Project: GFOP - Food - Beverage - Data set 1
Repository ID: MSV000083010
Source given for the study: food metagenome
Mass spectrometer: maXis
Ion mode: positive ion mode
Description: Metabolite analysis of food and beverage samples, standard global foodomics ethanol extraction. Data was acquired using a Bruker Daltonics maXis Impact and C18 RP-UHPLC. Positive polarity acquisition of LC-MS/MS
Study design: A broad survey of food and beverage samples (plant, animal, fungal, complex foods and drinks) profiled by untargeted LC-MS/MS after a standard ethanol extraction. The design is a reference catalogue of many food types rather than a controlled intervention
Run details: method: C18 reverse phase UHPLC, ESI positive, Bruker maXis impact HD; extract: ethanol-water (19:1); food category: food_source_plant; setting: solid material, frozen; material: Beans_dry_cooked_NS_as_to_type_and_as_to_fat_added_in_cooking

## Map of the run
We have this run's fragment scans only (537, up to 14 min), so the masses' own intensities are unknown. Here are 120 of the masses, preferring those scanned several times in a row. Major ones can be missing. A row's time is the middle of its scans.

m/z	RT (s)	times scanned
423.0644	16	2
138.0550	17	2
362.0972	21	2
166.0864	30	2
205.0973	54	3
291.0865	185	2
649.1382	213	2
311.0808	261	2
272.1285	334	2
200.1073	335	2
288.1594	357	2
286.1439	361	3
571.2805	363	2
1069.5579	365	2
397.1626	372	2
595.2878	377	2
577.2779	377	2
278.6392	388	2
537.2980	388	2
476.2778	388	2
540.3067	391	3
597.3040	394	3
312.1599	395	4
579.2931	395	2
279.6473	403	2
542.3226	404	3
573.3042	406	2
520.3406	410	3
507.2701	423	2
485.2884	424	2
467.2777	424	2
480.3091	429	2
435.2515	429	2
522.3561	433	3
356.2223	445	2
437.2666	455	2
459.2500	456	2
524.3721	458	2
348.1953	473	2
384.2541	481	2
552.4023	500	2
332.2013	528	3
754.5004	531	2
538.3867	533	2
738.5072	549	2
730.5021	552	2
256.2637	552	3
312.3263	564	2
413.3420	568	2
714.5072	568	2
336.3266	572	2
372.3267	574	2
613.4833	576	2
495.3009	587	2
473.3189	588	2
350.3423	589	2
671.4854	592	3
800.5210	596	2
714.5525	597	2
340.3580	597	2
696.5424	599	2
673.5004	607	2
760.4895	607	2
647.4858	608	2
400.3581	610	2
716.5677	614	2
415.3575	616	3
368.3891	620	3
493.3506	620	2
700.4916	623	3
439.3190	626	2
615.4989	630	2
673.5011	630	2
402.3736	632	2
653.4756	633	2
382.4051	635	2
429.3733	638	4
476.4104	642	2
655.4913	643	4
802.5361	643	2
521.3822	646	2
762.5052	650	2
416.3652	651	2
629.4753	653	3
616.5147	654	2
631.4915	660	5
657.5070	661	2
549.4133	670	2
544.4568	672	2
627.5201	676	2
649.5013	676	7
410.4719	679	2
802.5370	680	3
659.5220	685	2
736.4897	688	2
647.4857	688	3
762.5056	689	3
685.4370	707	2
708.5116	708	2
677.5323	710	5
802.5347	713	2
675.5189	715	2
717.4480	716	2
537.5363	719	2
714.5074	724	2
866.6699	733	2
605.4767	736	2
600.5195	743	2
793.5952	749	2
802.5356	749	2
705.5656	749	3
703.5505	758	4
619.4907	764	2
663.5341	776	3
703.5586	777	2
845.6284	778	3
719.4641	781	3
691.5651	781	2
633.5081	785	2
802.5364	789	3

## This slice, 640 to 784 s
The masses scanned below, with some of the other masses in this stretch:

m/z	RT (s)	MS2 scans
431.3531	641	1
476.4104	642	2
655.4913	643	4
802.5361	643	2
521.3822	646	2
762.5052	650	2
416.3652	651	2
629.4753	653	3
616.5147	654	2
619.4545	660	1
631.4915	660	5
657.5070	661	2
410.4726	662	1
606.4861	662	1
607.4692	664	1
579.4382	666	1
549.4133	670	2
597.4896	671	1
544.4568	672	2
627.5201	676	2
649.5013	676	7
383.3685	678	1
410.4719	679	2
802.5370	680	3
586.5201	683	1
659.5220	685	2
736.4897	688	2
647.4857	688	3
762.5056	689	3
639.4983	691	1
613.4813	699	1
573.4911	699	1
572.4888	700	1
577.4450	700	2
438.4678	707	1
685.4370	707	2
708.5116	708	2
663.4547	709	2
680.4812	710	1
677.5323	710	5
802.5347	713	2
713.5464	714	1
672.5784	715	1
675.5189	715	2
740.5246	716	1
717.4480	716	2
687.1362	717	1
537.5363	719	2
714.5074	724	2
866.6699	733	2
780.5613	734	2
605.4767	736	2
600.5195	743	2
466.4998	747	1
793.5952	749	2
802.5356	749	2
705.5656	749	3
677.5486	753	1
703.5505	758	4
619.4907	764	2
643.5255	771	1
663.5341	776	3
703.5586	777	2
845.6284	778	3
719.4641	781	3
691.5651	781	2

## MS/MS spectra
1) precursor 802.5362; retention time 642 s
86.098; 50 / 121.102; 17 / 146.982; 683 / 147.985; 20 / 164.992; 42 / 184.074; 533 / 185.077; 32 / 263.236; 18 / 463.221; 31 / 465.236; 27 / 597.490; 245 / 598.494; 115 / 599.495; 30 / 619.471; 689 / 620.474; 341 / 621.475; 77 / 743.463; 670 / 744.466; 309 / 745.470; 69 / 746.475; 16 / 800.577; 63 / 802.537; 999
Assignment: Likely formula C44H78NO8P ([M+Na]+, ion C44H78NNaO8P+). Likely class: Glycerophospholipids.

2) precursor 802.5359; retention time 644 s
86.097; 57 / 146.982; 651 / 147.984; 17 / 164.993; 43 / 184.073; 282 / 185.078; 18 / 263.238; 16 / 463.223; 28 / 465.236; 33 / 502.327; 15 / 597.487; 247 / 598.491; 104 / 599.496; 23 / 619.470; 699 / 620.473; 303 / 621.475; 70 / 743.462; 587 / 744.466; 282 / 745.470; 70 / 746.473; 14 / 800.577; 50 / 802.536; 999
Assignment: Fragment formulas: 743.462 C41H69NaO8P+, 164.993 C2H7NaO5P+, 146.982 C2H5NaO4P+, 86.097 C5H12N+. Lipid PC 36:5 (C44H78NO8P, [M+Na]+); chains and positions are not fixed.

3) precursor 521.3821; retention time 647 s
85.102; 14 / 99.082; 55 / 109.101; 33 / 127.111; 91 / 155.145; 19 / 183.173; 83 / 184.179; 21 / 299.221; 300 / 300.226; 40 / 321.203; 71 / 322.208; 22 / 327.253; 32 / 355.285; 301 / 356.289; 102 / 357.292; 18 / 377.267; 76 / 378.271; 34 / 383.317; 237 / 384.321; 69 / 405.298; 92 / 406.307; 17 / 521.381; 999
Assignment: Likely formula C29H54O6 ([M+Na]+, ion C29H54NaO6+). Likely class: Glycerolipids.

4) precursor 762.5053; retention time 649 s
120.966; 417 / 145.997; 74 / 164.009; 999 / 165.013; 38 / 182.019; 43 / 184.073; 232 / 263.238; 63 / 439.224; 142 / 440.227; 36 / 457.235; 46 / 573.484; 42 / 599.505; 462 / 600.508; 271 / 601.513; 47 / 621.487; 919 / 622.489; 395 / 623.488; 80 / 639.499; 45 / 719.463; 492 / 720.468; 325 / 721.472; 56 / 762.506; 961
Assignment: Ion formula C41H74NNaO8P+; adduct and structure open. Likely class: Glycerophospholipids.

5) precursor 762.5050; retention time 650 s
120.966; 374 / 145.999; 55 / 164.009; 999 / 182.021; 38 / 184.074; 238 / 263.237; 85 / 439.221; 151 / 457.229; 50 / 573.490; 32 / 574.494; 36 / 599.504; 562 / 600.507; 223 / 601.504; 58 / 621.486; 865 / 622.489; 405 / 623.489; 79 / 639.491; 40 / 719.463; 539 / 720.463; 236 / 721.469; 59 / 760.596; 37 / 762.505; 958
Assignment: Fragment formulas: 719.463 C39H69NaO8P+, 639.491 C39H69NaO3P+, 263.237 C18H31O+, 164.009 C2H8NNaO4P+, 145.999 C2H6NNaO3P+. Ion formula C41H74NNaO8P+; adduct and structure open. Likely class: Glycerophospholipids.

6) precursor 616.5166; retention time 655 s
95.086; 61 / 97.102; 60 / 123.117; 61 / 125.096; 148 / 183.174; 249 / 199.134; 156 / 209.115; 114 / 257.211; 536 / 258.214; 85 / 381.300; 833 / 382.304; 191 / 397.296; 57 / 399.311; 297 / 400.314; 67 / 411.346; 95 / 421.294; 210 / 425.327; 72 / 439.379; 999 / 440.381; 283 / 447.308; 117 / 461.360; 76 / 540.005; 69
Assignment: Assigned ions: 439.379 C27H51O4+, 257.211 C15H29O3+. Ion formula probably C35H70NO7+.

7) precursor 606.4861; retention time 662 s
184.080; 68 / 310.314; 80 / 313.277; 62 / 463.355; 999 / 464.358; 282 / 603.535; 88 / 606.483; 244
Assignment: Likely formula C38H65NO3 ([M+Na]+, ion C38H65NNaO3+). Another ion of the same compound would help confirm this.

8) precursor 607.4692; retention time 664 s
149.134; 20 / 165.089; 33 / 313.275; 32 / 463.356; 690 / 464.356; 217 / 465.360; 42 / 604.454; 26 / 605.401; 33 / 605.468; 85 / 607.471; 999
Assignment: Ion formula probably C38H64NaO4+.

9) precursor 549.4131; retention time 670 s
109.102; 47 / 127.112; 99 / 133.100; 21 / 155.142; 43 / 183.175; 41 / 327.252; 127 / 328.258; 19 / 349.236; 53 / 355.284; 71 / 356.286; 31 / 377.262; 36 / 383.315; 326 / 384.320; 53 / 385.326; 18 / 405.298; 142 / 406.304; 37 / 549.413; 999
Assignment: Likely formula C31H58O6 ([M+Na]+, ion C31H58NaO6+).

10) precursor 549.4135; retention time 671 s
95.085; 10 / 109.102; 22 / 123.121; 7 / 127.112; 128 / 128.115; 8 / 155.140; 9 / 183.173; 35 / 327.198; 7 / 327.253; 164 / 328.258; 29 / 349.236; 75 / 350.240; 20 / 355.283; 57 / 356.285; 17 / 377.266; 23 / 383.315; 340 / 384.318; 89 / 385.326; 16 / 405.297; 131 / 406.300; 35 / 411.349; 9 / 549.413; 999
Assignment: Likely formula C31H58O6 ([M+Na]+, ion C31H58NaO6+).

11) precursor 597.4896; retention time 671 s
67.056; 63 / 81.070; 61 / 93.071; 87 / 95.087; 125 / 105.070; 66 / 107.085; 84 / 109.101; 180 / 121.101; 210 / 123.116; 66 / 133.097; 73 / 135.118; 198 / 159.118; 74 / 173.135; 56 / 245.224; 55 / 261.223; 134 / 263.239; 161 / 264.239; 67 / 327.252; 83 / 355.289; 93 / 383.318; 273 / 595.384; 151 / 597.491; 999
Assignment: Likely formula C39H66O5 ([M+H-H2O]+, ion C39H65O4+). A better scan would help confirm this.

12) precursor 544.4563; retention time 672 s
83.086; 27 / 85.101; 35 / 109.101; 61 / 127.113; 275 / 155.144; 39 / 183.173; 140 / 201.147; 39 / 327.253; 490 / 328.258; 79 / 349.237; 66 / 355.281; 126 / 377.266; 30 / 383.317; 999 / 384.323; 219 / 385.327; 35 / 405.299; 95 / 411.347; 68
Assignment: Comes out with scan 9, and together they fit one molecule, C31H58O6, as [M+Na]+ there and [M+NH4]+ here. So this ion is probably C31H62NO6+.

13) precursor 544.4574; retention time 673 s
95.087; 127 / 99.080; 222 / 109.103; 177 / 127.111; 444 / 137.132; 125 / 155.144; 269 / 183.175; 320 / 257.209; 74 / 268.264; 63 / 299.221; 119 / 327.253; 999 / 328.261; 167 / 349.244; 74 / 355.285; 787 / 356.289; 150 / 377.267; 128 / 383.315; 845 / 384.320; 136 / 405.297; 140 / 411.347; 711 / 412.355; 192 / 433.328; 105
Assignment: Elutes with scan 9, and the two masses fit one molecule, C31H58O6, as [M+Na]+ there and [M+NH4]+ here. The ion is then C31H62NO6+.

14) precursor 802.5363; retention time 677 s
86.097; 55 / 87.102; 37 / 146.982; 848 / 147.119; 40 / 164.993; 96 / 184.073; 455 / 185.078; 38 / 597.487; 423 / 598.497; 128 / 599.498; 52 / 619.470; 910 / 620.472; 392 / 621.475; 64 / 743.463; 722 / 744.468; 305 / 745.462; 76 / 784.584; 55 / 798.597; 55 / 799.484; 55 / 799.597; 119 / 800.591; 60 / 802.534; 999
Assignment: Mass differences fit C3H9N to 743.463. Likely formula C44H78NO8P ([M+Na]+, ion C44H78NNaO8P+). Likely class: Glycerophospholipids.

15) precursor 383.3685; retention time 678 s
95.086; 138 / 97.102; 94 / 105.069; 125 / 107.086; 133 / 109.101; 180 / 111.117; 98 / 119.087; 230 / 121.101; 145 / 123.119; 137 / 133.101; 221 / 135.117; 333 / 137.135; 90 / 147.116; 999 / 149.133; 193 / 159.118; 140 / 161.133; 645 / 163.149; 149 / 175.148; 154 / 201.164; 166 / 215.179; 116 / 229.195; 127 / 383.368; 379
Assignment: Ion formula C28H47+; adduct and structure open. Likely class: Steroids and steroid derivatives.

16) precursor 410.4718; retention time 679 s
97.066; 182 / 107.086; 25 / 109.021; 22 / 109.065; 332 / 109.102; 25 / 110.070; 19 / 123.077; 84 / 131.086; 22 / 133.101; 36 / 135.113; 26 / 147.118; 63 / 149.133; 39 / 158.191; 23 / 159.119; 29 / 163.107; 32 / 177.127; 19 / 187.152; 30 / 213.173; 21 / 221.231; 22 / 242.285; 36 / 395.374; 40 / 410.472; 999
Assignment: By mass alone: 149.133 C11H17+, 147.118 C11H15+, 135.113 C5H15N2O2+, 133.101 C10H13+, 109.065 C7H9O+.

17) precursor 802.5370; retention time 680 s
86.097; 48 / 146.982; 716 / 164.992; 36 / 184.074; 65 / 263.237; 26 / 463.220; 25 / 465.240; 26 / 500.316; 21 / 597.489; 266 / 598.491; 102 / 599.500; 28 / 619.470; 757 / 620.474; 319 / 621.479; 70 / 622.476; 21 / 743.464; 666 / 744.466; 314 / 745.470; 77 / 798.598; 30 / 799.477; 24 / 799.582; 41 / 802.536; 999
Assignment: Lipid PC 36:5 (C44H78NO8P, [M+Na]+); chains and positions are not fixed.

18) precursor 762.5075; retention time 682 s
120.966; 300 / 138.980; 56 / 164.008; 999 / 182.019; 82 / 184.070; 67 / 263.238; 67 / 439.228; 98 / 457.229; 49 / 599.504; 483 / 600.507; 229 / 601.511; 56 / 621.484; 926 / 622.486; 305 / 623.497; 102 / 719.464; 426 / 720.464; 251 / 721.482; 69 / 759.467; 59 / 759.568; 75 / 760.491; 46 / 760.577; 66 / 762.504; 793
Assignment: Fragments: 719.464 C39H69NaO8P+, 599.504 C39H67O4+, 182.019 C2H10NNaO5P+, 164.008 C2H8NNaO4P+. Ion formula C41H74NNaO8P+; adduct and structure open. Likely class: Glycerophospholipids.

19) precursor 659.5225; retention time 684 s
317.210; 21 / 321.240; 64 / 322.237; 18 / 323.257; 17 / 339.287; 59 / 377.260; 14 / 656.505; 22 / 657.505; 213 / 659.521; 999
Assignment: Ion formula C39H72NaO6+; adduct and structure open.

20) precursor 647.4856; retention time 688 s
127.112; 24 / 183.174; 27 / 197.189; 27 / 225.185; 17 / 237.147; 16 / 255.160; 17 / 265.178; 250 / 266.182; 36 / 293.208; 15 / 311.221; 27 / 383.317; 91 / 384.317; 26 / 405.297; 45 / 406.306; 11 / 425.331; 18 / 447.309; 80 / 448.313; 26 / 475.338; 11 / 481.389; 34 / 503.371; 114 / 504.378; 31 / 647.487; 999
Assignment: Ion formula probably C37H68NaO7+.

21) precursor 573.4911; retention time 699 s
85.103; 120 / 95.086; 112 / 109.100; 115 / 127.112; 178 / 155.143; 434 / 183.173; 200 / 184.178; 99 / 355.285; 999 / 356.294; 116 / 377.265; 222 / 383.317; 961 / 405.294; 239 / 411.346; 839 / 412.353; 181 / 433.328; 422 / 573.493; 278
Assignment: Ion formula probably C33H66NO6+.

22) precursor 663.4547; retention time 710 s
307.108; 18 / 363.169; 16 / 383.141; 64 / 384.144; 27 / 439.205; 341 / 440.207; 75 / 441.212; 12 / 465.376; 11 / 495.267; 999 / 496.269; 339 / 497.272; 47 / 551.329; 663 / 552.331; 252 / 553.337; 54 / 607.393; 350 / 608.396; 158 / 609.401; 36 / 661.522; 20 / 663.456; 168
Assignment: Neutral formula C42H63O4P ([M+H]+); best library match Tris(2,4-di-tert-butylphenyl)phosphate, SMILES CC(C)(C)c1ccc(OP(=O)(Oc2ccc(C(C)(C)C)cc2C(C)(C)C)Oc2ccc(C(C)(C)C)cc2C(C)(C)C)c(C(C)(C)C)c1.

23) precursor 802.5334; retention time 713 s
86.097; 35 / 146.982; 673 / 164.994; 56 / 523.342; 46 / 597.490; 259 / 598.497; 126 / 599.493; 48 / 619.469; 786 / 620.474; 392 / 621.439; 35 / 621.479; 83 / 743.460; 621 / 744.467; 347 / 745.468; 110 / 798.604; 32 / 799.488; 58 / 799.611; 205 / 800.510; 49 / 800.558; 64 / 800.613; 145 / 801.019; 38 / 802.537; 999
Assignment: Lipid PC 36:5 (C44H78NO8P, [M+Na]+); chains and positions are not fixed.

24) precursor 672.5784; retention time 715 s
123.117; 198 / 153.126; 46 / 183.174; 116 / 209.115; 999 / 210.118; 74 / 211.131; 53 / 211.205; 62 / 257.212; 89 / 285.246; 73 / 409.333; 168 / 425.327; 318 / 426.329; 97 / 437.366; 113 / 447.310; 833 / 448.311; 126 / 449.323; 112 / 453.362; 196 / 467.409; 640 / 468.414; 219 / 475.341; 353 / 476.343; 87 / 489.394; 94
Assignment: Ion formula probably C39H78NO7+. Another ion of the same compound would help confirm this.

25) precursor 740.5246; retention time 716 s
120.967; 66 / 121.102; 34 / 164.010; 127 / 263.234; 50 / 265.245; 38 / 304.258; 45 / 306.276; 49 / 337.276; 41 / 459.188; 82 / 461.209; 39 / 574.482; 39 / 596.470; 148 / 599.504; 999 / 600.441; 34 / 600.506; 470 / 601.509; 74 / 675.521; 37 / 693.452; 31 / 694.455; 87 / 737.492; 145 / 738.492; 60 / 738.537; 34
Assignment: [M+H]+ of PE 36:4, C41H74NO8P (rule-based lipid annotation). Sum composition; the individual chains are not resolved.

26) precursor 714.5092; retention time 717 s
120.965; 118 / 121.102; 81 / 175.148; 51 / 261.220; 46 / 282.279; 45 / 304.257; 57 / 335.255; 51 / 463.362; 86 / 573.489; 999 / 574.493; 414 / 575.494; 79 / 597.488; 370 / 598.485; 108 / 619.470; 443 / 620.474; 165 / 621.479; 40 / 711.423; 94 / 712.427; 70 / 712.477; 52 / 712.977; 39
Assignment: Fragments: 619.470 C34H68O7P+, 573.489 C37H65O4+. phosphatidylethanolamine; PE 34:3; C39H72NO8P; [M+H]+.

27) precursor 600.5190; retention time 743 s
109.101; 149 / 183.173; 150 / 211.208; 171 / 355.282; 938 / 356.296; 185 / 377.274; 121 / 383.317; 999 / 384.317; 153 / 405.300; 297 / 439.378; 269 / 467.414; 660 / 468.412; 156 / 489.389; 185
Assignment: Assigned ions: 439.378 C27H51O4+, 383.317 C23H43O4+, 109.101 C8H13+. Ion formula C35H70NO6+; adduct and structure open.

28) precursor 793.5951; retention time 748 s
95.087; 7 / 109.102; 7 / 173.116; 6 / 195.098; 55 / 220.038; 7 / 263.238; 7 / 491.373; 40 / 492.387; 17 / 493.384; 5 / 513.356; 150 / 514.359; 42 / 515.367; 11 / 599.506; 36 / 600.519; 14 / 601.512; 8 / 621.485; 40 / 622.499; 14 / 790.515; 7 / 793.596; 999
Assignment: Assigned ions: 621.485 C39H66NaO4+, 195.098 C9H16NaO3+. Likely formula C48H82O7 ([M+Na]+, ion C48H82NaO7+).

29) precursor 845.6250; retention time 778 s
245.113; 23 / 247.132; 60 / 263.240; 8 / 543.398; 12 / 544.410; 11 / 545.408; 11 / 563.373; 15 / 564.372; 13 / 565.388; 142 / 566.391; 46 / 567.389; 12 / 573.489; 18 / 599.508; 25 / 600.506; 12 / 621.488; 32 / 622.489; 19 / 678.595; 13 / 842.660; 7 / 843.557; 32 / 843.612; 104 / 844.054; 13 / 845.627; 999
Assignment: Likely formula C52H86O7 ([M+Na]+, ion C52H86NaO7+).

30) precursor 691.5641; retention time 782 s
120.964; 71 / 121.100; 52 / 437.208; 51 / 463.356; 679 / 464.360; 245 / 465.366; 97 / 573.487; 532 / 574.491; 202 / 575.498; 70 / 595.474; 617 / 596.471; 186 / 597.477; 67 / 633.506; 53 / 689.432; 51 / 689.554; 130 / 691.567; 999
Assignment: Likely formula C44H76O4 ([M+Na]+, ion C44H76NaO4+).

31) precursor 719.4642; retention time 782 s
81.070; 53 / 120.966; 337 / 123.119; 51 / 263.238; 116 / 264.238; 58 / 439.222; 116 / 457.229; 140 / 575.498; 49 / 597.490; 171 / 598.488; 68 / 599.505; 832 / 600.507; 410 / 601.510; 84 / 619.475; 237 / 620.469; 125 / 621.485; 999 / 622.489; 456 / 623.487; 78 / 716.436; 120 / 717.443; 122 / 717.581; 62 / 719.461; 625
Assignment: Fragment formulas: 621.485 C39H66NaO4+, 263.238 C18H31O+. Likely formula C39H69O8P ([M+Na]+, ion C39H69NaO8P+).

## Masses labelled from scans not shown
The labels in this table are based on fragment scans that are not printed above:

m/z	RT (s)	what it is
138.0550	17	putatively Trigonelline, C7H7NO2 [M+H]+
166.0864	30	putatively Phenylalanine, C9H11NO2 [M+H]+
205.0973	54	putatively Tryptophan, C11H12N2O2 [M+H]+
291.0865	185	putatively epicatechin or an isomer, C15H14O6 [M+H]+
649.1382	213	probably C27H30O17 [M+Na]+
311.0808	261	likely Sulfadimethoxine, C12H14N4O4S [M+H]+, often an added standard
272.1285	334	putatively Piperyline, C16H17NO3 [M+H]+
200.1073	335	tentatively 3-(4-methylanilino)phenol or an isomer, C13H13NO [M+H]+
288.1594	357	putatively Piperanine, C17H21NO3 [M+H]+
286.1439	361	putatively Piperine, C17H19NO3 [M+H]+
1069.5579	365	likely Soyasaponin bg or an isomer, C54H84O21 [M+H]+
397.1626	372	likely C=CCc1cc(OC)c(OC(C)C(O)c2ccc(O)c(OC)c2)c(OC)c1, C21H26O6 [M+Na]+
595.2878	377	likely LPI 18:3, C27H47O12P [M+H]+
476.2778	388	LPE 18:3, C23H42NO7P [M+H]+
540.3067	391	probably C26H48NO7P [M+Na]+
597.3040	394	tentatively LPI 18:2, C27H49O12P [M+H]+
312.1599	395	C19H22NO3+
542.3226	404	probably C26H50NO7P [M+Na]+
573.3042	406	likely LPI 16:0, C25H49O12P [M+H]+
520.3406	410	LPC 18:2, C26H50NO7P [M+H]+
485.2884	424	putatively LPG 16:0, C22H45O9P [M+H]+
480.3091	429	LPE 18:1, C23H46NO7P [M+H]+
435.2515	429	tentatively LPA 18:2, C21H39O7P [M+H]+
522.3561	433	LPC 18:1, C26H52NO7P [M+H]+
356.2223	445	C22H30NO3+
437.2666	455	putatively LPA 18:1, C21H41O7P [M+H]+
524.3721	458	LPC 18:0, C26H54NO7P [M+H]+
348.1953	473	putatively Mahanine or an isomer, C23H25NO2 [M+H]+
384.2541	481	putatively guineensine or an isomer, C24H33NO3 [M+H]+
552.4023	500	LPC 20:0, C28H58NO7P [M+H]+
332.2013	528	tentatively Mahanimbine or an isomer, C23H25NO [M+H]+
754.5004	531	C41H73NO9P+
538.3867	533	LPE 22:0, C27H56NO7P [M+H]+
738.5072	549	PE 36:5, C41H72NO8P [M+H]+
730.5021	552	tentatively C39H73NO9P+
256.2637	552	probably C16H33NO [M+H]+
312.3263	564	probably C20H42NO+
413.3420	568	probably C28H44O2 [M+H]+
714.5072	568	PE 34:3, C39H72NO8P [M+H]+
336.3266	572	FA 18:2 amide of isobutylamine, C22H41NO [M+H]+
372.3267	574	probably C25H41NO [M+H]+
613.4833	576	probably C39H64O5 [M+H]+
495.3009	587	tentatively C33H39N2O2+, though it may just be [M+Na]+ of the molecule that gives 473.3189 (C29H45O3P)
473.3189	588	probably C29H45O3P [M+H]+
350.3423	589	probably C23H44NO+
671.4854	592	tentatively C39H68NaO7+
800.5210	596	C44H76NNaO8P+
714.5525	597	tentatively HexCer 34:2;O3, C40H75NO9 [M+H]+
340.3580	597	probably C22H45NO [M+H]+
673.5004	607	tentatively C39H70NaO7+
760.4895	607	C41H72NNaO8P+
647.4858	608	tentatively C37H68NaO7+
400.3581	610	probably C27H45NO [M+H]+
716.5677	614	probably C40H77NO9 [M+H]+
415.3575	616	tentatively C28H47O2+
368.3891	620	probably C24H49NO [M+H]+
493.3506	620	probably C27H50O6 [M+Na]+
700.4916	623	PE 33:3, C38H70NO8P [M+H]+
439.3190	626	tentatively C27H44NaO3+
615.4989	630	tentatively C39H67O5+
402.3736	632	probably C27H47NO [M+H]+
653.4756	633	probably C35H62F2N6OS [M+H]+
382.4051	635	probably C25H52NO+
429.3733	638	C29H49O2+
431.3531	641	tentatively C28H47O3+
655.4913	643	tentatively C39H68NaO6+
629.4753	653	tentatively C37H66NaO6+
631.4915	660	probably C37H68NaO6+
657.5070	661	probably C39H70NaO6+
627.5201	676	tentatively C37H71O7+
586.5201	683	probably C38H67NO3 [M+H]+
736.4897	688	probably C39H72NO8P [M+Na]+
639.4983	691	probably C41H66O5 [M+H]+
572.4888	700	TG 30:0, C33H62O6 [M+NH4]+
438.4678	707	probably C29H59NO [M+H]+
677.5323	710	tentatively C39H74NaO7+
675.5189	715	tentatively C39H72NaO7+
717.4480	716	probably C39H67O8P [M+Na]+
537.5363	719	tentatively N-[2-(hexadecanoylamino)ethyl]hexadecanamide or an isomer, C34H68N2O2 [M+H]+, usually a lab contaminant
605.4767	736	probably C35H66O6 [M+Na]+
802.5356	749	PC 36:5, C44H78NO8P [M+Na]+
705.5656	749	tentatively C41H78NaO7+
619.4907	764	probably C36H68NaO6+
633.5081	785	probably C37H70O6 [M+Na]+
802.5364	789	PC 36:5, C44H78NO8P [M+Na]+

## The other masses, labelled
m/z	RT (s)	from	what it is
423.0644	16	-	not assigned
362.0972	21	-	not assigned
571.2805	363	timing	probably [2M+H]+ of the molecule that gives 286.1439 (putatively Piperine)
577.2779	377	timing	probably [M+H-H2O]+ of the molecule that gives 595.2878 (likely LPI 18:3)
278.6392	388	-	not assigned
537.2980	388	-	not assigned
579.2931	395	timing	probably [M+H-H2O]+ of the molecule that gives 597.3040 (tentatively LPI 18:2)
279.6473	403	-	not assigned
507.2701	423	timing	probably [M+Na]+ of the molecule that gives 485.2884 (putatively LPG 16:0)
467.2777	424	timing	probably [M+H-H2O]+ of the molecule that gives 485.2884 (putatively LPG 16:0)
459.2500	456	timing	probably [M+Na]+ of the molecule that gives 437.2666 (putatively LPA 18:1)
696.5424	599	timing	probably [M+H-H2O]+ of the molecule that gives 714.5525 (tentatively HexCer 34:2;O3)
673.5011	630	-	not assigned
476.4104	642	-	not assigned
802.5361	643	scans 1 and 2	PC 36:5, C44H78NO8P [M+Na]+
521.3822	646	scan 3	probably C29H54O6 [M+Na]+
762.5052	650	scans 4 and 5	C41H74NNaO8P+
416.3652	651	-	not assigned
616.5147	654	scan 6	tentatively C35H70NO7+
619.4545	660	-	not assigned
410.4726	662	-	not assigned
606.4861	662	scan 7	probably C38H65NO3 [M+Na]+
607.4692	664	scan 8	tentatively C38H64NaO4+
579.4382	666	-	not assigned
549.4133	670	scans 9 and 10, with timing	probably [M+Na]+ of the molecule that gives 544.4568 (C31H58O6)
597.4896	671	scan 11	probably C39H66O5 [M+H-H2O]+
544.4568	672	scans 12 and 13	probably C31H58O6 [M+NH4]+
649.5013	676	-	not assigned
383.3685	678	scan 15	C28H47+
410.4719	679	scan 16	not assigned
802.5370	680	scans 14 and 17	PC 36:5, C44H78NO8P [M+Na]+
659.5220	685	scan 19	probably C39H72NaO6+
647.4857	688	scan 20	tentatively C37H68NaO7+
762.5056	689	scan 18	C41H74NNaO8P+
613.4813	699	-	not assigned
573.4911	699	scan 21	perhaps an isotope peak of C33H66NO6+
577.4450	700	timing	probably [M+Na]+ of the molecule that gives 572.4888 (TG 30:0)
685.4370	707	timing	probably [M+Na]+ of the molecule that gives 663.4547 (putatively Tris(2,4-di-tert-butylphenyl)phosphate), usually a lab contaminant
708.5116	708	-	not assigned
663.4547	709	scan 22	putatively Tris(2,4-di-tert-butylphenyl)phosphate, C42H63O4P [M+H]+, usually a lab contaminant
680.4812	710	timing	probably [M+NH4]+ of the molecule that gives 663.4547 (putatively Tris(2,4-di-tert-butylphenyl)phosphate), usually a lab contaminant
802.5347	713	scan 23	PC 36:5, C44H78NO8P [M+Na]+
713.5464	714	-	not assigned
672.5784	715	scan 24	tentatively C39H78NO7+
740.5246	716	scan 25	PE 36:4, C41H74NO8P [M+H]+
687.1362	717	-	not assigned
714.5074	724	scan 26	PE 34:3, C39H72NO8P [M+H]+
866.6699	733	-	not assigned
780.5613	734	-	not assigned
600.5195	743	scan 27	probably C35H70NO6+
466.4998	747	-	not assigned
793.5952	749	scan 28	probably C48H82O7 [M+Na]+
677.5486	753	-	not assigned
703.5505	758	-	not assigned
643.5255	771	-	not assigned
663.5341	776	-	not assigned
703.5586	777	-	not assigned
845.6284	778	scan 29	probably C52H86O7 [M+Na]+
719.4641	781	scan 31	probably C39H69O8P [M+Na]+
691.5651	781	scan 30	probably C44H76O4 [M+Na]+

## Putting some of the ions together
- At 361 s, 2 masses probably come from one molecule, putatively Piperine (C17H19NO3): 286.1439 [M+H]+ and 571.2805 [2M+H]+.
- At 377 s, 2 masses probably come from one molecule, likely LPI 18:3 (C27H47O12P): 595.2878 [M+H]+ and 577.2779 [M+H-H2O]+.
- At 394 s, 2 masses probably come from one molecule, tentatively LPI 18:2 (C27H49O12P): 597.3040 [M+H]+ and 579.2931 [M+H-H2O]+.
- At 424 s, 3 masses probably come from one molecule, putatively LPG 16:0 (C22H45O9P): 485.2884 [M+H]+, 507.2701 [M+Na]+ and 467.2777 [M+H-H2O]+.
- At 455 s, 2 masses probably come from one molecule, putatively LPA 18:1 (C21H41O7P): 437.2666 [M+H]+ and 459.2500 [M+Na]+.
- At 597 s, 2 masses probably come from one molecule, tentatively HexCer 34:2;O3 (C40H75NO9): 714.5525 [M+H]+ and 696.5424 [M+H-H2O]+.
- At 672 s, 2 masses probably come from one molecule, C31H58O6: 544.4568 [M+NH4]+ and 549.4133 [M+Na]+.
- At 700 s, 2 masses probably come from one molecule, TG 30:0 (C33H62O6): 572.4888 [M+NH4]+ and 577.4450 [M+Na]+.
- At 709 s, 3 masses probably come from one molecule, putatively Tris(2,4-di-tert-butylphenyl)phosphate (C42H63O4P), usually a lab contaminant: 663.4547 [M+H]+, 685.4370 [M+Na]+ and 680.4812 [M+NH4]+.